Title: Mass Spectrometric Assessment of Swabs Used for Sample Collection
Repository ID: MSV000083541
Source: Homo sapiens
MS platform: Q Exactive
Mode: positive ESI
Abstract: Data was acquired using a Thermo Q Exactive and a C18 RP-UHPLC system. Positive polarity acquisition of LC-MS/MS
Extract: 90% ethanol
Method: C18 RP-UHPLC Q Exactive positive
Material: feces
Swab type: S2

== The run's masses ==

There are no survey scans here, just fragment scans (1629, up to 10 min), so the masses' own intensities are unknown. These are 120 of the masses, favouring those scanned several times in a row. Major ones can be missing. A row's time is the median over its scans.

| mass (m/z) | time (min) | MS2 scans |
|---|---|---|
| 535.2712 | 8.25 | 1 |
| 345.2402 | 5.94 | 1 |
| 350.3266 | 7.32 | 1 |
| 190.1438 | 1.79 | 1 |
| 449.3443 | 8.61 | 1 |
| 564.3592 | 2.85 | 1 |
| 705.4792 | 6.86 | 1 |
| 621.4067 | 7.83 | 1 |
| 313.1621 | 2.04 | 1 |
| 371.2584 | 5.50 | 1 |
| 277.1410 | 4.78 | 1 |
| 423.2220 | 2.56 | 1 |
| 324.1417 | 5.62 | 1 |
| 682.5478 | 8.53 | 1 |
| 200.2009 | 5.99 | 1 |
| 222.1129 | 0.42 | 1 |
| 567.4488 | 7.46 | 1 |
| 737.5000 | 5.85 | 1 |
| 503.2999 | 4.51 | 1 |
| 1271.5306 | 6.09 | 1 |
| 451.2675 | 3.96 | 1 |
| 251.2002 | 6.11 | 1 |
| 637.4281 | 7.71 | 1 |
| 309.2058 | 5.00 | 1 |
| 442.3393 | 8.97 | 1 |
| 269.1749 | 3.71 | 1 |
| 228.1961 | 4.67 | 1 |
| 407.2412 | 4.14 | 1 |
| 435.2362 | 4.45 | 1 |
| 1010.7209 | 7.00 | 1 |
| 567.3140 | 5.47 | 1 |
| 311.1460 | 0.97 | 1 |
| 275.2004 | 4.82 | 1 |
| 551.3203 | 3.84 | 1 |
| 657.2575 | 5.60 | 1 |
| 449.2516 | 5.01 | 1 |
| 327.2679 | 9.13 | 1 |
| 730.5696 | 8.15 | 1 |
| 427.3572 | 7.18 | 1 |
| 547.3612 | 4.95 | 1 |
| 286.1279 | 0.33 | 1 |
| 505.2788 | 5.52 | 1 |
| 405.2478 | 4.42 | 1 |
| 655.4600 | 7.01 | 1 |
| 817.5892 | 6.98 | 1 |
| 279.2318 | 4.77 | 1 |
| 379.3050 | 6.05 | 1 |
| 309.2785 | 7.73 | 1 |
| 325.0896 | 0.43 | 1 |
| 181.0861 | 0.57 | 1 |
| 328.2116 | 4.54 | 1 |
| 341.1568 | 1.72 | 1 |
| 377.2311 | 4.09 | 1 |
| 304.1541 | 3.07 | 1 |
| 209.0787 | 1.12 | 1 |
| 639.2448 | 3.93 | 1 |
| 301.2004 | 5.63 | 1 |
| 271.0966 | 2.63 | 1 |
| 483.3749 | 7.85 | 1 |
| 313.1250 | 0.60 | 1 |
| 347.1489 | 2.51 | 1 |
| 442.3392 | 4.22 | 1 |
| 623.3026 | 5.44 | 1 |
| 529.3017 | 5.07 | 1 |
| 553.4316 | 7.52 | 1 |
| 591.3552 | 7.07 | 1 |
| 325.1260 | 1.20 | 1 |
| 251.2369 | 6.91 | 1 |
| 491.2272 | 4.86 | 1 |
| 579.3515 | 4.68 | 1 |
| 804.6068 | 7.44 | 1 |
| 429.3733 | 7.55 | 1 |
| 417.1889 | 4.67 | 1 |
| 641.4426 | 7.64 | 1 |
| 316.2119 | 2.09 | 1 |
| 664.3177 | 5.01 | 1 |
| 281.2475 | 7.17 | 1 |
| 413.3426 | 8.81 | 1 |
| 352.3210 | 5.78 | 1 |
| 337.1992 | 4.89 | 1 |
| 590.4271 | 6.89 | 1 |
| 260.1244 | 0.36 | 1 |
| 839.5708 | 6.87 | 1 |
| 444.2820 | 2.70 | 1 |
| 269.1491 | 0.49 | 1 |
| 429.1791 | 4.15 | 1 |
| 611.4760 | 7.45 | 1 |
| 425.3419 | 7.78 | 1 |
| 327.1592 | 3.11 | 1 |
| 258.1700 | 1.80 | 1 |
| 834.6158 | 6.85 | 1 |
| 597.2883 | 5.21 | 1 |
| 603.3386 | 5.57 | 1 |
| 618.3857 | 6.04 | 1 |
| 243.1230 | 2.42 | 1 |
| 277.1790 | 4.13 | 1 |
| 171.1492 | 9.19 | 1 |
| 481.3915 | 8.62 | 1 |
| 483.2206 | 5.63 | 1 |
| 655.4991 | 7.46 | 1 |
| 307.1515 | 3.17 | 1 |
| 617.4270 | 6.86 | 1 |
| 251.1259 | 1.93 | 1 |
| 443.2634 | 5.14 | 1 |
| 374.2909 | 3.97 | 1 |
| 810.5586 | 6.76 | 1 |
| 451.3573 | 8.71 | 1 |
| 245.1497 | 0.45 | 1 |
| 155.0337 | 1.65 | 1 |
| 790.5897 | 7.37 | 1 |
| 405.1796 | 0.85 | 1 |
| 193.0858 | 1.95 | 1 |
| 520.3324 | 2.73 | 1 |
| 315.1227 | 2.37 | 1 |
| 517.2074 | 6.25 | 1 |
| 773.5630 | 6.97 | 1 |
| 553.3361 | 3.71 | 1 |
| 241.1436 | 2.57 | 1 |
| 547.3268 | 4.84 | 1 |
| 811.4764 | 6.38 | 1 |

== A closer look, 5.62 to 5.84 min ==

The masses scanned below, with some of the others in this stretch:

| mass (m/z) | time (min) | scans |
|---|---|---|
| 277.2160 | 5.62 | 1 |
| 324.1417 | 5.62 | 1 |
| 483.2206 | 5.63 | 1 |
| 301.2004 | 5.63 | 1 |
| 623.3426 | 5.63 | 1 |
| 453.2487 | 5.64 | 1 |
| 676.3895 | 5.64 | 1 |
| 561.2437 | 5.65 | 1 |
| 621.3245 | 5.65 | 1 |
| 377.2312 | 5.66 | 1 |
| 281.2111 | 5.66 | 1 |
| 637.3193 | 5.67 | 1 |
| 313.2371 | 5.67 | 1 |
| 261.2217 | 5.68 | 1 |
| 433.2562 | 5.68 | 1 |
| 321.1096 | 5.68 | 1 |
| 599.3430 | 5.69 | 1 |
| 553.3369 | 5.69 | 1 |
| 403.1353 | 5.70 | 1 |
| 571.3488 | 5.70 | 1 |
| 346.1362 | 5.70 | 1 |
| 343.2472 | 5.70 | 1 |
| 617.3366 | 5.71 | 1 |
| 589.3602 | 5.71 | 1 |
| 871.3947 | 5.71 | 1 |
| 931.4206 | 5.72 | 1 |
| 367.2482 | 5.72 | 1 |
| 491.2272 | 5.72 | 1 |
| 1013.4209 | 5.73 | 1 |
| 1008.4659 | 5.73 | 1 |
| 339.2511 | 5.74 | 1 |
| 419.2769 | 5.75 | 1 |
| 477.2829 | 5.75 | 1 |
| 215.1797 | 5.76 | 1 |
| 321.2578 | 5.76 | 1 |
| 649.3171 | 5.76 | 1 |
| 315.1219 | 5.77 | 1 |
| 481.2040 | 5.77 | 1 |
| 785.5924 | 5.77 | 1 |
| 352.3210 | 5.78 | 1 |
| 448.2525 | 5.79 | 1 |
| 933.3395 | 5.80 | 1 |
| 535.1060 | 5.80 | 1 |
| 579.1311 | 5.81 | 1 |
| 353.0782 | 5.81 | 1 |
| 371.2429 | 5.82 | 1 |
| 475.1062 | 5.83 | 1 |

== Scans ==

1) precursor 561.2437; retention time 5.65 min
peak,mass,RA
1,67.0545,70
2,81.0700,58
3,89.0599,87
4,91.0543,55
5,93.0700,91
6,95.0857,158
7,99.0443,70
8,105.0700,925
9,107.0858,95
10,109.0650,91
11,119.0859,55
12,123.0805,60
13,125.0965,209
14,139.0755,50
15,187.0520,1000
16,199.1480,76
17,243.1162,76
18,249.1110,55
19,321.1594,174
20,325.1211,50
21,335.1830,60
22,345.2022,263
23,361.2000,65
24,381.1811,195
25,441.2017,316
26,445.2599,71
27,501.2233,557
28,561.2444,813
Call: Precursor loses C2H4O2 to 501.2233, C6H12O6 to 381.1811. Low-mass fragments fit 125.0965 C8H13O+, 123.0805 C8H11O+, 119.0859 C9H11+, 109.0650 C7H9O+, 107.0858 C8H11+, 105.0700 C8H9+, 99.0443 C5H7O2+, 95.0857 C7H11+, 93.0700 C7H9+, 91.0543 C7H7+, 89.0599 C4H9O2+, 81.0700 C6H9+, 67.0545 C5H7+.

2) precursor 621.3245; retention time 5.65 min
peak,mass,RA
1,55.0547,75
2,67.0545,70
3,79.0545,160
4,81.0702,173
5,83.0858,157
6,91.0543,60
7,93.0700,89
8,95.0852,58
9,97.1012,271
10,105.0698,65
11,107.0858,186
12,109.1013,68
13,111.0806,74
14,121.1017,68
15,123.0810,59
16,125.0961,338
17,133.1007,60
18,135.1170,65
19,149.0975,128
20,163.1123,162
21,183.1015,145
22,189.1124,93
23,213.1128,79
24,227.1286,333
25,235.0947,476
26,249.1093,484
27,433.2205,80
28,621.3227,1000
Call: Low-mass fragments fit 163.1123 C11H15O+, 135.1170 C10H15+, 125.0961 C8H13O+, 123.0810 C8H11O+, 121.1017 C9H13+, 111.0806 C7H11O+, 109.1013 C8H13+, 107.0858 C8H11+, 105.0698 C8H9+, 97.1012 C7H13+, 95.0852 C7H11+, 93.0700 C7H9+, 91.0543 C7H7+, 83.0858 C6H11+, 81.0702 C6H9+, 79.0545 C6H7+, 67.0545 C5H7+, 55.0547 C4H7+. Candidate ion formulas, none certain: C31H50NaO11+, score 0.11.

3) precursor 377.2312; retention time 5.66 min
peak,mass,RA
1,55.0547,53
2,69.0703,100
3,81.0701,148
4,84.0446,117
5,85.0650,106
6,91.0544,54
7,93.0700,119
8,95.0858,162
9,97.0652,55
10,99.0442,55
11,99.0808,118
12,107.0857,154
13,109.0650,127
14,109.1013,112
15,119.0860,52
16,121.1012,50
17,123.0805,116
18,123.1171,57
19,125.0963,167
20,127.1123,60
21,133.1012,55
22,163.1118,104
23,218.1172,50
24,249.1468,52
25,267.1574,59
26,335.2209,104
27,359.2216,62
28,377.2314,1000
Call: Best ion formula, uncertain: C22H33O5+. A better scan would help confirm this.
Assigned peaks:
m/z 55.0547 C4H7+
m/z 69.0703 C5H9+
m/z 81.0701 C6H9+
m/z 85.0650 C5H9O+
m/z 91.0544 C7H7+
m/z 93.0700 C7H9+
m/z 95.0858 C7H11+
m/z 97.0652 C6H9O+
m/z 99.0442 C5H7O2+
m/z 99.0808 C6H11O+
m/z 107.0857 C8H11+
m/z 109.0650 C7H9O+
m/z 109.1013 C8H13+
m/z 119.0860 C9H11+
m/z 121.1012 C9H13+
m/z 123.0805 C8H11O+
m/z 123.1171 C9H15+
m/z 125.0963 C8H13O+
m/z 127.1123 C8H15O+
m/z 133.1012 C10H13+
m/z 163.1118 C11H15O+
m/z 335.2209 C20H31O4+ loss of C2H2O
m/z 359.2216 C22H31O4+ loss of H2O
m/z 377.2314 precursor

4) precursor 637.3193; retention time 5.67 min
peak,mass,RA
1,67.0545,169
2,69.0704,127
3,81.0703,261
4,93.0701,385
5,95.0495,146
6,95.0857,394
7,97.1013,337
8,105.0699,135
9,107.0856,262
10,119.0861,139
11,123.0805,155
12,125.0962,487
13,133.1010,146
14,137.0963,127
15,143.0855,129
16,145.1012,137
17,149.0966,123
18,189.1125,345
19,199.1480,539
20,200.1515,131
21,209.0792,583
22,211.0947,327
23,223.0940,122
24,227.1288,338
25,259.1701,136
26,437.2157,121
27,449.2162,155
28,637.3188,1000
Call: Low-mass fragments fit 149.0966 C10H13O+, 145.1012 C11H13+, 143.0855 C11H11+, 137.0963 C9H13O+, 133.1010 C10H13+, 125.0962 C8H13O+, 123.0805 C8H11O+, 119.0861 C9H11+, 107.0856 C8H11+, 105.0699 C8H9+, 97.1013 C7H13+, 95.0857 C7H11+, 95.0495 C6H7O+, 93.0701 C7H9+, 81.0703 C6H9+, 69.0704 C5H9+, 67.0545 C5H7+. Candidate ion formulas, none certain: C31H50NaO12+, score 0.26.

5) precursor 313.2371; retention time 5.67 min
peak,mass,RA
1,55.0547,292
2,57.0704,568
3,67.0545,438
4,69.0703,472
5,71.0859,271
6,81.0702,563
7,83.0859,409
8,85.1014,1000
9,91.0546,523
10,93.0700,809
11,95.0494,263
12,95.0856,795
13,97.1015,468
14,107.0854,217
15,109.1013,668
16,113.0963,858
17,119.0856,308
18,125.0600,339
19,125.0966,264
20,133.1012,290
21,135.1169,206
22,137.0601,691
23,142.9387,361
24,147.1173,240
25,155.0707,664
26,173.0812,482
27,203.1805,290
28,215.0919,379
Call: Best ion formula, uncertain: C18H33O4+.
Assigned peaks:
m/z 55.0547 C4H7+
m/z 57.0704 C4H9+
m/z 67.0545 C5H7+
m/z 69.0703 C5H9+
m/z 71.0859 C5H11+
m/z 81.0702 C6H9+
m/z 83.0859 C6H11+
m/z 85.1014 C6H13+
m/z 91.0546 C7H7+
m/z 93.0700 C7H9+
m/z 95.0494 C6H7O+
m/z 95.0856 C7H11+
m/z 97.1015 C7H13+
m/z 107.0854 C8H11+
m/z 109.1013 C8H13+
m/z 113.0963 C7H13O+
m/z 119.0856 C9H11+
m/z 125.0600 C7H9O2+
m/z 125.0966 C8H13O+
m/z 133.1012 C10H13+
m/z 135.1169 C10H15+
m/z 137.0601 C8H9O2+
m/z 147.1173 C11H15+
m/z 155.0707 C8H11O3+
m/z 173.0812 C8H13O4+
m/z 203.1805 C15H23+

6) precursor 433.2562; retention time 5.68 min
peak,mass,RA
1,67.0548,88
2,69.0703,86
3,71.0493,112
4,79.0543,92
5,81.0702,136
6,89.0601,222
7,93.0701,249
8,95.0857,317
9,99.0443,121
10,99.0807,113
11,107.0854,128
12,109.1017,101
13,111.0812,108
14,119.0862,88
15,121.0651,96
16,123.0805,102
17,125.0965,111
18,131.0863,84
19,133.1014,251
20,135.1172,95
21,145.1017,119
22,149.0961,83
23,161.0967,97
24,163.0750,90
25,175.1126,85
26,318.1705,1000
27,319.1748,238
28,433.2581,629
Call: Best ion formula, uncertain: C23H38NaO6+. A better scan would help confirm this.
Assigned peaks:
m/z 67.0548 C5H7+
m/z 69.0703 C5H9+
m/z 71.0493 C4H7O+
m/z 79.0543 C6H7+
m/z 81.0702 C6H9+
m/z 93.0701 C7H9+
m/z 95.0857 C7H11+
m/z 99.0443 C5H7O2+
m/z 99.0807 C6H11O+
m/z 107.0854 C8H11+
m/z 109.1017 C8H13+
m/z 111.0812 C7H11O+
m/z 119.0862 C9H11+
m/z 121.0651 C8H9O+
m/z 123.0805 C8H11O+
m/z 125.0965 C8H13O+
m/z 131.0863 C10H11+
m/z 133.1014 C10H13+
m/z 135.1172 C10H15+
m/z 145.1017 C11H13+
m/z 149.0961 C10H13O+
m/z 161.0967 C11H13O+
m/z 163.0750 C10H11O2+
m/z 175.1126 C12H15O+
m/z 433.2581 precursor

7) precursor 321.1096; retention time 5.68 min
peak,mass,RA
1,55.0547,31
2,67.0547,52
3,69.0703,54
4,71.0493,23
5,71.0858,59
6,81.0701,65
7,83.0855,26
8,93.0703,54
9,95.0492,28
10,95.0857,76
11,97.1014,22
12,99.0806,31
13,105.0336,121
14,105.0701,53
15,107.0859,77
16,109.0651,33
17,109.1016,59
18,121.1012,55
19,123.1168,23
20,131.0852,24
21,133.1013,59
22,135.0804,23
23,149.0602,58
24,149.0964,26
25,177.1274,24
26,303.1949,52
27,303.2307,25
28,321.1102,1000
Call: Candidate ion formulas, none certain: C13H22O7P+, score 0.67; C18H18NaO4+, score 0.17. The first would be C13H21O7P as [M+H]+. Assuming C13H22O7P+: peaks explained: 177.1274 C12H17O+, 149.0964 C10H13O+, 149.0602 C9H9O2+, 135.0804 C9H11O+, 133.1013 C10H13+, 131.0852 C10H11+, 123.1168 C9H15+, 121.1012 C9H13+, 109.1016 C8H13+, 109.0651 C7H9O+, 107.0859 C8H11+, 105.0701 C8H9+, 105.0336 C7H5O+, 99.0806 C6H11O+, 97.1014 C7H13+, 95.0857 C7H11+, 95.0492 C6H7O+, 93.0703 C7H9+, 83.0855 C6H11+, 81.0701 C6H9+, 71.0858 C5H11+, 71.0493 C4H7O+, 69.0703 C5H9+, 67.0547 C5H7+, 55.0547 C4H7+. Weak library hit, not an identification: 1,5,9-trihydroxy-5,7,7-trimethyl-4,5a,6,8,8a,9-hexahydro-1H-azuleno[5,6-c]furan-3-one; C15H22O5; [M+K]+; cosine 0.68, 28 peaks.

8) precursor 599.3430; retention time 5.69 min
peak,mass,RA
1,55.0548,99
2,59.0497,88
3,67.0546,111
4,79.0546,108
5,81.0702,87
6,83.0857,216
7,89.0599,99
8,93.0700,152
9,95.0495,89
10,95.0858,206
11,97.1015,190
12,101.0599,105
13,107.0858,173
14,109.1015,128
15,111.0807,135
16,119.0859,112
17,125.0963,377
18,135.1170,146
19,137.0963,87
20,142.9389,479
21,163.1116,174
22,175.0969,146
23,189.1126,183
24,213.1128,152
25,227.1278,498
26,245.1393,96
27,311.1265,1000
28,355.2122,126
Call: Best ion formula, uncertain: C31H51O11+. This ion alone may not settle the call.
Assigned peaks:
m/z 55.0548 C4H7+
m/z 59.0497 C3H7O+
m/z 67.0546 C5H7+
m/z 79.0546 C6H7+
m/z 81.0702 C6H9+
m/z 83.0857 C6H11+
m/z 89.0599 C4H9O2+
m/z 93.0700 C7H9+
m/z 95.0495 C6H7O+
m/z 95.0858 C7H11+
m/z 97.1015 C7H13+
m/z 101.0599 C5H9O2+
m/z 107.0858 C8H11+
m/z 109.1015 C8H13+
m/z 111.0807 C7H11O+
m/z 119.0859 C9H11+
m/z 125.0963 C8H13O+
m/z 135.1170 C10H15+
m/z 137.0963 C9H13O+
m/z 163.1116 C11H15O+
m/z 175.0969 C8H15O4+
m/z 189.1126 C9H17O4+
m/z 213.1128 C11H17O4+
m/z 227.1278 C12H19O4+
m/z 245.1393 C12H21O5+
m/z 355.2122 C19H31O6+

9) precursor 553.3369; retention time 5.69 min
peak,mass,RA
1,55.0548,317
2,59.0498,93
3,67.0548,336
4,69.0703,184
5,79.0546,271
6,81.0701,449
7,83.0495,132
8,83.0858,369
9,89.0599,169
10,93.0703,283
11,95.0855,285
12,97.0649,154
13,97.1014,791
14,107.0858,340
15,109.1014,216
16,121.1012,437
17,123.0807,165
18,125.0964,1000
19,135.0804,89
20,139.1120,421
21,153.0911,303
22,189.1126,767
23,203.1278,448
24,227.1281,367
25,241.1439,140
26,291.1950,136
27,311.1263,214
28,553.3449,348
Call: Candidate ion formulas, none certain: C30H49O9+, score 0.85. Assuming C30H49O9+: fragment formulas: 291.1950 C18H27O3+, 241.1439 C13H21O4+, 227.1281 C12H19O4+, 203.1278 C10H19O4+, 189.1126 C9H17O4+, 153.0911 C9H13O2+, 139.1120 C9H15O+, 135.0804 C9H11O+, 125.0964 C8H13O+, 123.0807 C8H11O+, 121.1012 C9H13+, 109.1014 C8H13+, 107.0858 C8H11+, 97.1014 C7H13+, 97.0649 C6H9O+, 95.0855 C7H11+, 93.0703 C7H9+, 89.0599 C4H9O2+, 83.0858 C6H11+, 83.0495 C5H7O+, 81.0701 C6H9+, 79.0546 C6H7+, 69.0703 C5H9+, 67.0548 C5H7+, 59.0498 C3H7O+, 55.0548 C4H7+.

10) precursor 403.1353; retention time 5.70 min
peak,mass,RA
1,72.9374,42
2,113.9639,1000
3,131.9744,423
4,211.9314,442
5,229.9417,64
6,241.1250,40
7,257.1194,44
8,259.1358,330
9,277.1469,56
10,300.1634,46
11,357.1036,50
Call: Reads as iron adduct ion (FeC16H31N2O4S+).

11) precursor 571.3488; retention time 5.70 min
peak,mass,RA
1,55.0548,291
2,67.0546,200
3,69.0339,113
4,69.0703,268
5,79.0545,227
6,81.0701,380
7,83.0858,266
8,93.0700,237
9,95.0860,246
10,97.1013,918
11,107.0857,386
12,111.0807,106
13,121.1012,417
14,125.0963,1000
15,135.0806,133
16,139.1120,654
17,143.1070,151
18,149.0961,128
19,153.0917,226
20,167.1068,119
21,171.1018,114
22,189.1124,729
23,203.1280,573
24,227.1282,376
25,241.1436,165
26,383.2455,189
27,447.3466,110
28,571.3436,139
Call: Candidate ion formulas, none certain: C30H51O10+, score 0.71. Assuming C30H51O10+: peaks explained: 447.3466 C28H47O4+, 241.1436 C13H21O4+, 227.1282 C12H19O4+, 203.1280 C10H19O4+, 189.1124 C9H17O4+, 171.1018 C9H15O3+, 167.1068 C10H15O2+, 153.0917 C9H13O2+, 149.0961 C10H13O+, 143.1070 C8H15O2+, 139.1120 C9H15O+, 135.0806 C9H11O+, 125.0963 C8H13O+, 121.1012 C9H13+, 111.0807 C7H11O+, 107.0857 C8H11+, 97.1013 C7H13+, 95.0860 C7H11+, 93.0700 C7H9+, 83.0858 C6H11+, 81.0701 C6H9+, 79.0545 C6H7+, 69.0703 C5H9+, 69.0339 C4H5O+, 67.0546 C5H7+, 55.0548 C4H7+.

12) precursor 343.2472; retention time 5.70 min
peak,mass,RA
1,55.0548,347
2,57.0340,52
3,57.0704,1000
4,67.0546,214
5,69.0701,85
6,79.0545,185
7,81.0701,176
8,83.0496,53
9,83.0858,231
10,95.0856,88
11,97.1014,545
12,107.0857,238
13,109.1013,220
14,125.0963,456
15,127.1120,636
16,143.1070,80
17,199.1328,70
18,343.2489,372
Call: Best ion formula, uncertain: C19H35O5+.
Assigned peaks:
m/z 55.0548 C4H7+
m/z 57.0340 C3H5O+
m/z 57.0704 C4H9+
m/z 67.0546 C5H7+
m/z 69.0701 C5H9+
m/z 79.0545 C6H7+
m/z 81.0701 C6H9+
m/z 83.0496 C5H7O+
m/z 83.0858 C6H11+
m/z 95.0856 C7H11+
m/z 97.1014 C7H13+
m/z 107.0857 C8H11+
m/z 109.1013 C8H13+
m/z 125.0963 C8H13O+
m/z 127.1120 C8H15O+
m/z 143.1070 C8H15O2+
m/z 199.1328 C11H19O3+
m/z 343.2489 precursor

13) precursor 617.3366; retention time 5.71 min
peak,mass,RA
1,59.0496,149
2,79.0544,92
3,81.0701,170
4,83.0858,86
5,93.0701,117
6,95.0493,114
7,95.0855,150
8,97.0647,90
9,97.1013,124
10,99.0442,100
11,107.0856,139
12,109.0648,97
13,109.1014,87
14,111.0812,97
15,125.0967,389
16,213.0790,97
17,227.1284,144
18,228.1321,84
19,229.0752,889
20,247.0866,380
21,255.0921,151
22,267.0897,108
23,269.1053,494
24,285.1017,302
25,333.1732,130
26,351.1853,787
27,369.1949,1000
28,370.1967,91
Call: Low-mass fragments fit 125.0967 C8H13O+, 111.0812 C7H11O+, 109.1014 C8H13+, 109.0648 C7H9O+, 107.0856 C8H11+, 99.0442 C5H7O2+, 97.1013 C7H13+, 97.0647 C6H9O+, 95.0855 C7H11+, 95.0493 C6H7O+, 93.0701 C7H9+, 83.0858 C6H11+, 81.0701 C6H9+, 79.0544 C6H7+, 59.0496 C3H7O+.

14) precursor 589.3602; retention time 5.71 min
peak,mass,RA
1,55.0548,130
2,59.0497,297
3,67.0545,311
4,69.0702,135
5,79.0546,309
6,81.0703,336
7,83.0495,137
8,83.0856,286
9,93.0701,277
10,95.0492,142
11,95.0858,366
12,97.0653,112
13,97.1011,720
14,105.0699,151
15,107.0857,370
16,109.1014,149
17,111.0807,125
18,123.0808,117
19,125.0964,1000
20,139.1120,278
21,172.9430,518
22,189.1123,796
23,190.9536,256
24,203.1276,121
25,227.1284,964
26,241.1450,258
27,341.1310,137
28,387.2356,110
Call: Low-mass fragments fit 139.1120 C9H15O+, 125.0964 C8H13O+, 123.0808 C8H11O+, 111.0807 C7H11O+, 109.1014 C8H13+, 107.0857 C8H11+, 105.0699 C8H9+, 97.1011 C7H13+, 97.0653 C6H9O+, 95.0858 C7H11+, 95.0492 C6H7O+, 93.0701 C7H9+, 83.0856 C6H11+, 83.0495 C5H7O+, 81.0703 C6H9+, 79.0546 C6H7+, 69.0702 C5H9+, 67.0545 C5H7+, 59.0497 C3H7O+, 55.0548 C4H7+. Candidate ion formulas, none certain: C31H49N4O7+, score 0.29.

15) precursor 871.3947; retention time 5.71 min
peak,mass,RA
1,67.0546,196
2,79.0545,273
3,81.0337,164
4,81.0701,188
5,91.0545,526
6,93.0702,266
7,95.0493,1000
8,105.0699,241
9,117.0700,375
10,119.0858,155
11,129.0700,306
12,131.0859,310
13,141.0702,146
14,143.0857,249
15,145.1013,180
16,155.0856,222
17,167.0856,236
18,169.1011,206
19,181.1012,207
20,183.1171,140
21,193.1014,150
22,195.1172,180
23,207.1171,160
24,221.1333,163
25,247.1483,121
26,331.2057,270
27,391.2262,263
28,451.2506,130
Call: Low-mass fragments fit 169.1011 C13H13+, 155.0856 C12H11+, 145.1013 C11H13+, 143.0857 C11H11+, 141.0702 C11H9+, 131.0859 C10H11+, 129.0700 C10H9+, 119.0858 C9H11+, 117.0700 C9H9+, 105.0699 C8H9+, 95.0493 C6H7O+, 93.0702 C7H9+, 91.0545 C7H7+, 81.0701 C6H9+, 81.0337 C5H5O+, 79.0545 C6H7+, 67.0546 C5H7+.

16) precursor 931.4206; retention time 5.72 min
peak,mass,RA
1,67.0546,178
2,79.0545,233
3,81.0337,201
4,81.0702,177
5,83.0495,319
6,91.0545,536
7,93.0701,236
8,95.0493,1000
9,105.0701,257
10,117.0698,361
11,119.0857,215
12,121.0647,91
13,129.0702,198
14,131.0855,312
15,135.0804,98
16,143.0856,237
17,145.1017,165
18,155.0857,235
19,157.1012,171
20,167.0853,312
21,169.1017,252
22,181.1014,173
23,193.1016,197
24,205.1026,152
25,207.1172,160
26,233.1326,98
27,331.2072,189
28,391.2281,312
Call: Low-mass fragments fit 169.1017 C13H13+, 157.1012 C12H13+, 155.0857 C12H11+, 145.1017 C11H13+, 143.0856 C11H11+, 135.0804 C9H11O+, 131.0855 C10H11+, 129.0702 C10H9+, 119.0857 C9H11+, 117.0698 C9H9+, 105.0701 C8H9+, 95.0493 C6H7O+, 93.0701 C7H9+, 91.0545 C7H7+, 83.0495 C5H7O+, 81.0702 C6H9+, 81.0337 C5H5O+, 79.0545 C6H7+, 67.0546 C5H7+.

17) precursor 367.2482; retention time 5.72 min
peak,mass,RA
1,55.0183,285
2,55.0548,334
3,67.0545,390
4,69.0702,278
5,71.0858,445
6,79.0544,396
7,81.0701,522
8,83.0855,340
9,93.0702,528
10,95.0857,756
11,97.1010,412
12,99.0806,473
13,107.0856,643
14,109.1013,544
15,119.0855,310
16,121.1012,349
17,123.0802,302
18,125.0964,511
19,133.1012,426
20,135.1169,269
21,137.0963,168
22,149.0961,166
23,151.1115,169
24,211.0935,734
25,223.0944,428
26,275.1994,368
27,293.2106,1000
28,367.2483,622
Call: Best ion formula, uncertain: C21H35O5+. A better scan would help confirm this.
Assigned peaks:
m/z 55.0183 C3H3O+
m/z 55.0548 C4H7+
m/z 67.0545 C5H7+
m/z 69.0702 C5H9+
m/z 71.0858 C5H11+
m/z 79.0544 C6H7+
m/z 81.0701 C6H9+
m/z 83.0855 C6H11+
m/z 93.0702 C7H9+
m/z 95.0857 C7H11+
m/z 97.1010 C7H13+
m/z 99.0806 C6H11O+
m/z 107.0856 C8H11+
m/z 109.1013 C8H13+
m/z 119.0855 C9H11+
m/z 121.1012 C9H13+
m/z 123.0802 C8H11O+
m/z 125.0964 C8H13O+
m/z 133.1012 C10H13+
m/z 135.1169 C10H15+
m/z 137.0963 C9H13O+
m/z 149.0961 C10H13O+
m/z 151.1115 C10H15O+
m/z 293.2106 C18H29O3+ loss of C3H6O2
m/z 367.2483 precursor

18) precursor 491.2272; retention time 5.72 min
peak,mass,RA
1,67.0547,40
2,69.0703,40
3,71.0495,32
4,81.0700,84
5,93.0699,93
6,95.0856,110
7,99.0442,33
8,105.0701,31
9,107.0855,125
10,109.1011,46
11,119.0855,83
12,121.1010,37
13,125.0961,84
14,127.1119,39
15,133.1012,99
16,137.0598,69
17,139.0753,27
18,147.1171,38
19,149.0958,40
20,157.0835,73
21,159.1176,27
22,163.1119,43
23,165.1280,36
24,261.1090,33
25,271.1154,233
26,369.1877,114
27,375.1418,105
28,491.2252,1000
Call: Likely formula C24H36O9 ([M+Na]+, ion C24H36NaO9+). A better scan would help confirm this.
Assigned peaks:
m/z 67.0547 C5H7+
m/z 69.0703 C5H9+
m/z 71.0495 C4H7O+
m/z 81.0700 C6H9+
m/z 93.0699 C7H9+
m/z 95.0856 C7H11+
m/z 99.0442 C5H7O2+
m/z 105.0701 C8H9+
m/z 107.0855 C8H11+
m/z 109.1011 C8H13+
m/z 119.0855 C9H11+
m/z 121.1010 C9H13+
m/z 125.0961 C8H13O+
m/z 127.1119 C8H15O+
m/z 133.1012 C10H13+
m/z 137.0598 C8H9O2+
m/z 139.0753 C8H11O2+
m/z 147.1171 C11H15+
m/z 149.0958 C10H13O+
m/z 157.0835 C6H14NaO3+
m/z 159.1176 C12H15+
m/z 163.1119 C11H15O+
m/z 165.1280 C11H17O+
m/z 271.1154 C11H20NaO6+
m/z 369.1877 C17H30NaO7+
m/z 375.1418 C18H24NaO7+
m/z 491.2252 precursor

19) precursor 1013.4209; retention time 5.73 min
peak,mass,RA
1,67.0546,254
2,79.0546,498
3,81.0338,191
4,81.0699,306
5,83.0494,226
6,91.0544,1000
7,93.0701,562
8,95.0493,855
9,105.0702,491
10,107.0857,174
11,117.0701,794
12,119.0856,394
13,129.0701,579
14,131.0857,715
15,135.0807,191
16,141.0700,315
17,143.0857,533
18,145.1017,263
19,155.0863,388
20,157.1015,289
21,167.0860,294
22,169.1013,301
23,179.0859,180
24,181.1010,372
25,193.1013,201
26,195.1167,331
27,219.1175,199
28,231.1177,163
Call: Low-mass fragments fit 169.1013 C13H13+, 157.1015 C12H13+, 155.0863 C12H11+, 145.1017 C11H13+, 143.0857 C11H11+, 141.0700 C11H9+, 135.0807 C9H11O+, 131.0857 C10H11+, 129.0701 C10H9+, 119.0856 C9H11+, 117.0701 C9H9+, 107.0857 C8H11+, 105.0702 C8H9+, 95.0493 C6H7O+, 93.0701 C7H9+, 91.0544 C7H7+, 83.0494 C5H7O+, 81.0699 C6H9+, 81.0338 C5H5O+, 79.0546 C6H7+, 67.0546 C5H7+.

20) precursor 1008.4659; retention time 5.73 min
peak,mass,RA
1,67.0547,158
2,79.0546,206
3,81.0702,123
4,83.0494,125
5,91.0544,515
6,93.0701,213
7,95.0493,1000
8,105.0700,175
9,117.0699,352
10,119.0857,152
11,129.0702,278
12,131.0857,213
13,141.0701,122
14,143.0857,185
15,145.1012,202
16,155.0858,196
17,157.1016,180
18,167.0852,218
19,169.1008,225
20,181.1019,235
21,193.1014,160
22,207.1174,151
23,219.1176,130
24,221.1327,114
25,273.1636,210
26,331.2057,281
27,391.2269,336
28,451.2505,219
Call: Low-mass fragments fit 169.1008 C13H13+, 157.1016 C12H13+, 155.0858 C12H11+, 145.1012 C11H13+, 143.0857 C11H11+, 141.0701 C11H9+, 131.0857 C10H11+, 129.0702 C10H9+, 119.0857 C9H11+, 117.0699 C9H9+, 105.0700 C8H9+, 95.0493 C6H7O+, 93.0701 C7H9+, 91.0544 C7H7+, 83.0494 C5H7O+, 81.0702 C6H9+, 79.0546 C6H7+, 67.0547 C5H7+.

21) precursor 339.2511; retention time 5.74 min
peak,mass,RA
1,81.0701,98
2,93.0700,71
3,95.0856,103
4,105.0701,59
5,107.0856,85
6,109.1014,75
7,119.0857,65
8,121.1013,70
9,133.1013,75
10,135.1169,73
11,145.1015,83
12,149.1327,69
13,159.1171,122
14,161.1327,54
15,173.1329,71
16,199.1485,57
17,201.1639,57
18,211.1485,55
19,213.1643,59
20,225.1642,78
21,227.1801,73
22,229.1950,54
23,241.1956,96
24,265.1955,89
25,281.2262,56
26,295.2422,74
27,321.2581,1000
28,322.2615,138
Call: Best ion formula, uncertain: C18H36NaO4+. The call may need more than this one scan.

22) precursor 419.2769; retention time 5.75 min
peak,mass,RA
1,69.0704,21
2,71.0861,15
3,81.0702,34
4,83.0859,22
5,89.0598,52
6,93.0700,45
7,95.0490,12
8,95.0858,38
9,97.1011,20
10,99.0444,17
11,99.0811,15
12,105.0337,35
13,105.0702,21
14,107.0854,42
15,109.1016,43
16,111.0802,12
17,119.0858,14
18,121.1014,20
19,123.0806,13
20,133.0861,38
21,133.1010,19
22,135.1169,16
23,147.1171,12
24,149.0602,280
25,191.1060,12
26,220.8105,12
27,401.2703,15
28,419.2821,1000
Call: Low-mass fragments fit 135.1169 C10H15+, 133.1010 C10H13+, 133.0861 C6H13O3+, 121.1014 C9H13+, 119.0858 C9H11+, 109.1016 C8H13+, 107.0854 C8H11+, 105.0702 C8H9+, 99.0811 C6H11O+, 99.0444 C5H7O2+, 97.1011 C7H13+, 95.0858 C7H11+, 93.0700 C7H9+, 89.0598 C4H9O2+, 83.0859 C6H11+, 81.0702 C6H9+, 71.0861 C5H11+, 69.0704 C5H9+. Candidate ion formulas, none certain: C23H40NaO5+, score 0.09.

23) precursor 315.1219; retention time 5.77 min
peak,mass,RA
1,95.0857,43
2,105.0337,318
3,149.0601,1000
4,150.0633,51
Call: [M+H]+ of C18H18O5; best candidate, uncertain: Diethylene glycol dibenzoate, O=C(OCCOCCOC(=O)c1ccccc1)c1ccccc1.
Ranked candidates for C18H18O5 [M+H]+:
Diethylene glycol dibenzoate, O=C(OCCOCCOC(=O)c1ccccc1)c1ccccc1, p=58%
not listed, p=42%
Assigned peaks:
m/z 95.0857 C7H11+
m/z 105.0337 C7H5O+
m/z 149.0601 C9H9O2+

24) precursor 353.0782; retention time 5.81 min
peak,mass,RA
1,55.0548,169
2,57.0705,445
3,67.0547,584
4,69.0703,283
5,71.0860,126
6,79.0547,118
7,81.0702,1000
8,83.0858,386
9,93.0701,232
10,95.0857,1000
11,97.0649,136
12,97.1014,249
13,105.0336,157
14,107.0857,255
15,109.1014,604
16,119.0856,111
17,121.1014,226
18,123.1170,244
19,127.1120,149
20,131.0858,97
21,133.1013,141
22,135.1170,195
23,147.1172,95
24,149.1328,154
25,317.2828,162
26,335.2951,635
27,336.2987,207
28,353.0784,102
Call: Elutes with scan 23, and the two masses fit one molecule, C18H18O5, as [M+H]+ there and [M+K]+ here. So this ion is probably C18H18KO5+.
Assigned peaks:
m/z 55.0548 C4H7+
m/z 57.0705 C4H9+
m/z 67.0547 C5H7+
m/z 69.0703 C5H9+
m/z 71.0860 C5H11+
m/z 79.0547 C6H7+
m/z 81.0702 C6H9+
m/z 83.0858 C6H11+
m/z 93.0701 C7H9+
m/z 95.0857 C7H11+
m/z 97.0649 C6H9O+
m/z 97.1014 C7H13+
m/z 105.0336 C7H5O+
m/z 107.0857 C8H11+
m/z 109.1014 C8H13+
m/z 119.0856 C9H11+
m/z 121.1014 C9H13+
m/z 131.0858 C10H11+
m/z 133.1013 C10H13+
m/z 135.1170 C10H15+
m/z 147.1172 C11H15+
m/z 353.0784 precursor

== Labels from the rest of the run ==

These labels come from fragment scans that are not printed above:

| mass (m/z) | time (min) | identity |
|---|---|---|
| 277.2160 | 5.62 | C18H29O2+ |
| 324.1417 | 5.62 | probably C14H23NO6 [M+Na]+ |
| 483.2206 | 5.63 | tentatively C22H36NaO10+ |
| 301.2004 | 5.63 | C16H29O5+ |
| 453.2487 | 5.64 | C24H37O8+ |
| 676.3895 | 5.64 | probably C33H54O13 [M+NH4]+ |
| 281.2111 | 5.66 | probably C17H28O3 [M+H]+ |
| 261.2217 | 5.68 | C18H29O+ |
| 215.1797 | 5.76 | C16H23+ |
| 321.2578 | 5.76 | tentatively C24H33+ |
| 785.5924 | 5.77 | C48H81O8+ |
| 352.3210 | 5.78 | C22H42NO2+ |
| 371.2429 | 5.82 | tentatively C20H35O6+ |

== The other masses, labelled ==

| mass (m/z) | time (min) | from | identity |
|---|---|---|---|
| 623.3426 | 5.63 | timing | probably [M+H-2H2O]+ of the molecule that gives 676.3895 (C33H54O13) |
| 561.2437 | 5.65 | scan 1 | unassigned |
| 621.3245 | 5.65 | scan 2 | unassigned |
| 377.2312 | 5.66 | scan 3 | tentatively C22H33O5+ |
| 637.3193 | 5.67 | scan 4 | unassigned |
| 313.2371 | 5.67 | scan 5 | tentatively C18H33O4+ |
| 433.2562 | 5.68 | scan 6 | tentatively C23H38NaO6+ |
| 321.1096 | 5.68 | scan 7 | unassigned |
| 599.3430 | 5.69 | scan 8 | tentatively C31H51O11+ |
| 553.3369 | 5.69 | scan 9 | unassigned |
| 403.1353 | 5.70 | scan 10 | probably an iron adduct ion |
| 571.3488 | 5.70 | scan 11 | unassigned |
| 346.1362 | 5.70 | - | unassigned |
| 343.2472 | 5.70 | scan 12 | tentatively C19H35O5+ |
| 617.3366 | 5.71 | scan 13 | unassigned |
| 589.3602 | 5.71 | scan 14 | unassigned |
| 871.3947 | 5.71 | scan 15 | unassigned |
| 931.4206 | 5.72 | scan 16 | unassigned |
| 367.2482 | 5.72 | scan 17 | tentatively C21H35O5+ |
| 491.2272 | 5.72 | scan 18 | probably C24H36O9 [M+Na]+ |
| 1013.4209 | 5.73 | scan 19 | unassigned |
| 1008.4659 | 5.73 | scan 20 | unassigned |
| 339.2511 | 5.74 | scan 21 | tentatively C18H36NaO4+ |
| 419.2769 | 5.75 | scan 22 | unassigned |
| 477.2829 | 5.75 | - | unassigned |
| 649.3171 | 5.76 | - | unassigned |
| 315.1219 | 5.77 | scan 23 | tentatively Diethylene glycol dibenzoate, C18H18O5 [M+H]+, usually a lab contaminant |
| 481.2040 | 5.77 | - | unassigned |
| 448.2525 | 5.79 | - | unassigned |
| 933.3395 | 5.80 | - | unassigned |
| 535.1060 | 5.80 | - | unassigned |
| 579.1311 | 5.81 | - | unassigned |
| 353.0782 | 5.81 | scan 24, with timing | probably [M+K]+ of the molecule that gives 315.1219 (tentatively Diethylene glycol dibenzoate), usually a lab contaminant |
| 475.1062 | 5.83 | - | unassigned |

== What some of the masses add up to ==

- At 5.64 min, 2 masses probably come from one molecule, C33H54O13: 676.3895 [M+NH4]+ and 623.3426 [M+H-2H2O]+.
- At 5.77 min, 2 masses probably come from one molecule, tentatively Diethylene glycol dibenzoate (C18H18O5), usually a lab contaminant: 315.1219 [M+H]+ and 353.0782 [M+K]+.